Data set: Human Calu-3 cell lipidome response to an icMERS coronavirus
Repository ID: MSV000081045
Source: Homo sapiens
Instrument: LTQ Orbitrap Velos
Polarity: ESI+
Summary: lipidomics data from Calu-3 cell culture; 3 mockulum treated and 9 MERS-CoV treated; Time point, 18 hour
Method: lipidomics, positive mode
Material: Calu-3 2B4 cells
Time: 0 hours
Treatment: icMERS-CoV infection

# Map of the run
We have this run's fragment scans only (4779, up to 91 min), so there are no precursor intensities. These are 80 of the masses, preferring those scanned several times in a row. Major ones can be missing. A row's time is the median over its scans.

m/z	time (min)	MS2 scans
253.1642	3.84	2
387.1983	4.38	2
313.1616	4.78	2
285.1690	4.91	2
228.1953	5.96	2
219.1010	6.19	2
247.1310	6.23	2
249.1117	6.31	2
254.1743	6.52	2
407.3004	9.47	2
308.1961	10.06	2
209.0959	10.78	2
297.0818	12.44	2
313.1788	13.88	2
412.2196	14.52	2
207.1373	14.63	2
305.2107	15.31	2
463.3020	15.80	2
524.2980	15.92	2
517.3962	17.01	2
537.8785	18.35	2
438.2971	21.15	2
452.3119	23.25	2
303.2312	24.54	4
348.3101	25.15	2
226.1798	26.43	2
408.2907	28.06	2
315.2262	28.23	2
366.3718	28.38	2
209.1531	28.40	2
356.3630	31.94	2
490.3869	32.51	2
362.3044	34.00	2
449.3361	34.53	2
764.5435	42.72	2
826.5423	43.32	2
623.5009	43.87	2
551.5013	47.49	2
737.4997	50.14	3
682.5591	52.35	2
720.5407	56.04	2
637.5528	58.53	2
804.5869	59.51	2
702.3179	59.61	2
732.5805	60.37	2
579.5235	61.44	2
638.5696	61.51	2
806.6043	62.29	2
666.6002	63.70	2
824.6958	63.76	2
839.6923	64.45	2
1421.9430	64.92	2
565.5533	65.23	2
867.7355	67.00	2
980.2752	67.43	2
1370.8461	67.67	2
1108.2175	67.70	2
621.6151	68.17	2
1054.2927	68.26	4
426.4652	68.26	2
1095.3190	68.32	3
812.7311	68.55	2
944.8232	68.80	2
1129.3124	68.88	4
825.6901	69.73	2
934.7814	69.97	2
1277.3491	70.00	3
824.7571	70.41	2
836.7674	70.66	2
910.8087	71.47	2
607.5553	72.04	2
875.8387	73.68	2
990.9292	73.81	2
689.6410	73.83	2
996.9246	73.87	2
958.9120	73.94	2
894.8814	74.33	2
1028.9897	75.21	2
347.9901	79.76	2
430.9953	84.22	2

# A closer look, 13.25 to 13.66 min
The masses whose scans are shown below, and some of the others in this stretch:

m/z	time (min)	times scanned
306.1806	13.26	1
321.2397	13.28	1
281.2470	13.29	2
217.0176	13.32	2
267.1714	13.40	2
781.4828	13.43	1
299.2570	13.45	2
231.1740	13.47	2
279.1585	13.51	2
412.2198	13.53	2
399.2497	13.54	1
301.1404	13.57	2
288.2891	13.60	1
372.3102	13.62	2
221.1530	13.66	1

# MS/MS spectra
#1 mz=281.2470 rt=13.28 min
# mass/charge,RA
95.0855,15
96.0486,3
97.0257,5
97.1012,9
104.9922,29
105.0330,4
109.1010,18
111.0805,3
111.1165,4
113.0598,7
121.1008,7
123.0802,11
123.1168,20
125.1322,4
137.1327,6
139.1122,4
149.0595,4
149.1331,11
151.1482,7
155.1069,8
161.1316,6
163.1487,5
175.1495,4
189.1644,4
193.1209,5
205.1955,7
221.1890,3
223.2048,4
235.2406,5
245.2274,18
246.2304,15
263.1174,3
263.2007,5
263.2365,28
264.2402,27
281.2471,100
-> Composition C18H33O2+; not identified further. Confidence 0.99.
Annotated peaks: m/z 95.0855 C7H11+; m/z 97.1012 C7H13+; m/z 109.1010 C8H13+; m/z 111.0805 C7H11O+; m/z 111.1165 C8H15+; m/z 113.0598 C6H9O2+; m/z 121.1008 C9H13+; m/z 123.0802 C8H11O+; m/z 123.1168 C9H15+; m/z 125.1322 C9H17+; m/z 137.1327 C10H17+; m/z 139.1122 C9H15O+; m/z 149.1331 C11H17+; m/z 151.1482 C11H19+; m/z 155.1069 C9H15O2+; m/z 163.1487 C12H19+; m/z 205.1955 C15H25+ (C3H8O2 lost); m/z 221.1890 C15H25O+ (C3H8O lost); m/z 223.2048 C15H27O+ (C3H6O lost); m/z 245.2274 C18H29+ (2 H2O lost); m/z 263.2365 C18H31O+ (H2O lost); m/z 281.2471 precursor

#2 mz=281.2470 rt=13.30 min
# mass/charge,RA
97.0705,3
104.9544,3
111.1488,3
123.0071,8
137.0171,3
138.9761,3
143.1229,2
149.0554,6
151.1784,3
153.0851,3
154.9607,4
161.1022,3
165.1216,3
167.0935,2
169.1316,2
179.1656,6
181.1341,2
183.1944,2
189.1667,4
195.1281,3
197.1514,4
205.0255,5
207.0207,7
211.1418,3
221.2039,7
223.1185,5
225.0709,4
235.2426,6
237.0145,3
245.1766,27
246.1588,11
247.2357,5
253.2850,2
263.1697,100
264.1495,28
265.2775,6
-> Composition C18H33O2+; not identified further. A better scan would help confirm this. Much of the strong signal is not assigned to this ion.

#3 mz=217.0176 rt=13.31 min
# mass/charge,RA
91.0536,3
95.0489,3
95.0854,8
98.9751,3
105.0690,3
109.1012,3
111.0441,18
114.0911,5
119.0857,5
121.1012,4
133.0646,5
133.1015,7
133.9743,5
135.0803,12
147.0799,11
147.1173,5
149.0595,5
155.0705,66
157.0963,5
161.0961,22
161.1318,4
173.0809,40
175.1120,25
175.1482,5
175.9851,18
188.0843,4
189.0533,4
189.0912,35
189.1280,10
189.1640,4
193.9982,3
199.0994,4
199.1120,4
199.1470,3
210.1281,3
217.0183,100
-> Fragments with one fitting formula: 111.0441 C6H7O2+. No confident formula. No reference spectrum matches.

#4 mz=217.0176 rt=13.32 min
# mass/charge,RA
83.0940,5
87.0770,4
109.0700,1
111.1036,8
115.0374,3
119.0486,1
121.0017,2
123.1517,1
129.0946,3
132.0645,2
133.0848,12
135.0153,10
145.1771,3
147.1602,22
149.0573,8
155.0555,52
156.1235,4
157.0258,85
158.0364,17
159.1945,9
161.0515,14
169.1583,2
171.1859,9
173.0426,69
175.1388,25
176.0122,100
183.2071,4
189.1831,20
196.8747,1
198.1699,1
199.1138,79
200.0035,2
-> No confident formula. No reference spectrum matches.

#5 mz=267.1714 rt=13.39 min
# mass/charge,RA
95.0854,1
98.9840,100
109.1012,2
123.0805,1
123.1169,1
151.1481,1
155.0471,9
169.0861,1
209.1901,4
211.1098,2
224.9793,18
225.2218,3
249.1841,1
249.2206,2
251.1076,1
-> Likely Tributyl phosphate, CCCCOP(=O)(OCCCC)OCCCC (C12H27O4P, [M+H]+). Confidence 0.88. Likely class: Organic phosphoric acids and derivatives.
Annotated peaks: m/z 98.9840 H4O4P+; m/z 155.0471 C4H12O4P+
Possible structures for C12H27O4P [M+H]+ (probability): Tributyl phosphate, CCCCOP(=O)(OCCCC)OCCCC (88%); not listed (12%)

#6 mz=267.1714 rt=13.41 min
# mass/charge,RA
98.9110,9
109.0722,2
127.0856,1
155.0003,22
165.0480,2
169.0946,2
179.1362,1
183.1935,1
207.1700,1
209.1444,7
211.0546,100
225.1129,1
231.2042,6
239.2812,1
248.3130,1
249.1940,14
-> Composition C12H28O4P+; not identified further. A better scan would help confirm this. Much of the strong signal is not assigned to this ion.

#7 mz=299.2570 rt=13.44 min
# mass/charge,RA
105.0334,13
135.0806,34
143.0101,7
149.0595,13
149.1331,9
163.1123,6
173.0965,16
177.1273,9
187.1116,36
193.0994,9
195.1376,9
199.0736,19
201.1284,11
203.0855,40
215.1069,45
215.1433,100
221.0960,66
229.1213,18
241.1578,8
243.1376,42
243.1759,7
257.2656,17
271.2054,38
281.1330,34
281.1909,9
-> Tentative composition C18H35O3+. A better scan would help confirm this.

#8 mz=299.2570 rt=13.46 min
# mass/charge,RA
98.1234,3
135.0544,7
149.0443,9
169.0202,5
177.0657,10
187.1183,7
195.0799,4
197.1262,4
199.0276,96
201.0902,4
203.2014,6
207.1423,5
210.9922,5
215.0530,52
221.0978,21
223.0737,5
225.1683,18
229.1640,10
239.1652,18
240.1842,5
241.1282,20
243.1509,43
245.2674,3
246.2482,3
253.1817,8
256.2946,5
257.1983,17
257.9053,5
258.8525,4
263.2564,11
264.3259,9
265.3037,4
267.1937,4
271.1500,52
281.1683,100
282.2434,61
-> Tentative composition C18H35O3+. A better scan would help confirm this. Much of the strong signal is not assigned to this ion.

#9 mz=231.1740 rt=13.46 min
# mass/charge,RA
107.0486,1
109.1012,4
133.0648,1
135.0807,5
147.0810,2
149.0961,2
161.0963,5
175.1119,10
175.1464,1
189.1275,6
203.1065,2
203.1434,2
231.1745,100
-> Composition C16H23O+; not identified further. Confidence 0.99.
Annotated peaks: m/z 107.0486 C7H7O+; m/z 109.1012 C8H13+; m/z 133.0648 C9H9O+ (C7H14 lost); m/z 135.0807 C9H11O+ (C7H12 lost); m/z 147.0810 C10H11O+ (C6H12 lost); m/z 149.0961 C10H13O+ (C6H10 lost); m/z 161.0963 C11H13O+ (C5H10 lost); m/z 175.1119 C12H15O+ (C4H8 lost); m/z 189.1275 C13H17O+ (C3H6 lost); m/z 203.1434 C14H19O+ (C2H4 lost); m/z 231.1745 precursor

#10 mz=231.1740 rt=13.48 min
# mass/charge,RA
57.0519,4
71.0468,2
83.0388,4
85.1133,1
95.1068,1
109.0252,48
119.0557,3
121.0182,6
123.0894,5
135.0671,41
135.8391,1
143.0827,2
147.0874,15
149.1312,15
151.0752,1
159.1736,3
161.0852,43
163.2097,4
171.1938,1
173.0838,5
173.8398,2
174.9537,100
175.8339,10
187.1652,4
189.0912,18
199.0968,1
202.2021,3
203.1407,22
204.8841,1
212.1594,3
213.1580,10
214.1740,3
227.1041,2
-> Composition C16H23O+; not identified further. A better scan would help confirm this. Much of the strong signal is not assigned to this ion.

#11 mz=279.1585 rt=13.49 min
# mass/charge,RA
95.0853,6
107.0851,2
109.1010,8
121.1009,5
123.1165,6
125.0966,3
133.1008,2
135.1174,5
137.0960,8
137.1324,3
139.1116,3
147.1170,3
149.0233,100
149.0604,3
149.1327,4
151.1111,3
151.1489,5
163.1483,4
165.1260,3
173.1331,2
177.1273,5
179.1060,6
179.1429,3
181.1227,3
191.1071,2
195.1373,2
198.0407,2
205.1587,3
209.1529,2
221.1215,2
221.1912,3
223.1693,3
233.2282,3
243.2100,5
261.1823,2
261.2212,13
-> Ion C16H23O4+, likely [M+H]+ of C16H22O4; structure open. Confidence 1.00. Likely class: Benzene and substituted derivatives.
Annotated peaks: m/z 95.0853 C7H11+; m/z 109.1010 C8H13+; m/z 121.1009 C9H13+; m/z 123.1165 C9H15+; m/z 135.1174 C10H15+; m/z 137.0960 C9H13O+; m/z 149.0233 C8H5O3+; m/z 149.1327 C11H17+; m/z 151.1489 C11H19+; m/z 177.1273 C12H17O+; m/z 179.1060 C11H15O2+
Possible structures for C16H22O4 [M+H]+ (probability): Dibutyl phthalate, CCCCOC(=O)c1ccccc1C(=O)OCCCC (28%); Diisobutyl phthalate, CC(C)COC(=O)c1ccccc1C(=O)OCC(C)C (10%); MEHP, CCCCC(CC)COC(=O)c1ccccc1C(=O)O (7%); Octyl hydrogen phthalate, CCCCCCCCOC(=O)c1ccccc1C(=O)O (7%); di-sec-butyl phthalate, CCC(C)OC(=O)c1ccccc1C(=O)OC(C)CC (4%); not listed (44%)

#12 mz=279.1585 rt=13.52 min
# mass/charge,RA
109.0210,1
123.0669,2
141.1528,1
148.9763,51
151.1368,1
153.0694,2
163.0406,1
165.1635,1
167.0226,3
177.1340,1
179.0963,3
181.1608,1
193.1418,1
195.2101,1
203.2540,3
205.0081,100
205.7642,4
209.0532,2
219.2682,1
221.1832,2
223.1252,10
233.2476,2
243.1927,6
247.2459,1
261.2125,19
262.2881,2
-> Composition C16H23O4+; not identified further. A better scan would help confirm this. Much of the strong signal is not assigned to this ion.

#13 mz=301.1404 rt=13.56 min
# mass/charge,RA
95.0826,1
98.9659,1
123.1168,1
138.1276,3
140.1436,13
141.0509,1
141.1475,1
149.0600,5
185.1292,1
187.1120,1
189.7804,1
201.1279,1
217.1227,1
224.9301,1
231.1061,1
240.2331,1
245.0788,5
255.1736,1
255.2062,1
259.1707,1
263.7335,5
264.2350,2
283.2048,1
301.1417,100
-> Tentative composition C16H22NaO4+.

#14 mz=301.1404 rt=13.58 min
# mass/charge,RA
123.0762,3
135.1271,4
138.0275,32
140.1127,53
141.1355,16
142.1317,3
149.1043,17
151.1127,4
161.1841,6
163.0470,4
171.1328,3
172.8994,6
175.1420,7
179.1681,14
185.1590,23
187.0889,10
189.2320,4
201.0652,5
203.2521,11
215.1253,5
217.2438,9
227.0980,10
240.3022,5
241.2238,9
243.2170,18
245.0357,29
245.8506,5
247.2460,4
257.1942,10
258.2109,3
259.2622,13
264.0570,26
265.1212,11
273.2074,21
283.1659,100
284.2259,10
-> Tentative composition C16H22NaO4+. A better scan would help confirm this. Much of the strong signal is not assigned to this ion.

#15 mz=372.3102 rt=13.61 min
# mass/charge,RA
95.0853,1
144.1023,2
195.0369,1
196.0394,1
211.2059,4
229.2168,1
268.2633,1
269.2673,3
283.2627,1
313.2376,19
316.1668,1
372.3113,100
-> [M]+ of C21H42NO4. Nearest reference: CAR 14:0; the fit is partial. (acylcarnitine).
Annotated peaks: m/z 144.1023 C7H14NO2+; m/z 211.2059 C14H27O+; m/z 229.2168 C14H29O2+; m/z 268.2633 C17H34NO+; m/z 313.2376 C18H33O4+ (C3H9N lost); m/z 372.3113 precursor

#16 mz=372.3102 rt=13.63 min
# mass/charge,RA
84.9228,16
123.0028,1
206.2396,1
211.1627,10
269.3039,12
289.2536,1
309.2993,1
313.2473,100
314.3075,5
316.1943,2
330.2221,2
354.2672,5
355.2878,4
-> Composition C21H42NO4+; not identified further. A better scan would help confirm this. Much of the strong signal is not assigned to this ion.

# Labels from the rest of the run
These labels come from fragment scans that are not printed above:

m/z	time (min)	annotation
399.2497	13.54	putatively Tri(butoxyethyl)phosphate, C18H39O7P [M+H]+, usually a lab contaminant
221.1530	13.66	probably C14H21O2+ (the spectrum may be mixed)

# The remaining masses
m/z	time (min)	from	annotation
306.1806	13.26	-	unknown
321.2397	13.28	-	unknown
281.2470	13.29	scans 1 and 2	C18H33O2+
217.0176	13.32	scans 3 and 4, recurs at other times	unknown (perhaps background, or a peak's tail)
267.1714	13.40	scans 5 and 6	likely Tributyl phosphate, C12H27O4P [M+H]+, usually a lab contaminant
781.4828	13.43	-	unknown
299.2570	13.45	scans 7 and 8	tentatively C18H35O3+
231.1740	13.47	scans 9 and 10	C16H23O+
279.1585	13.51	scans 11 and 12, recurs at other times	probably C16H22O4 [M+H]+ (perhaps background, or a peak's tail)
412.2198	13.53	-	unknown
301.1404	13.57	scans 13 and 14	tentatively C16H22NaO4+
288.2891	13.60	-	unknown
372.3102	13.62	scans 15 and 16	tentatively CAR 14:0 or an isomer, C21H42NO4 [M]+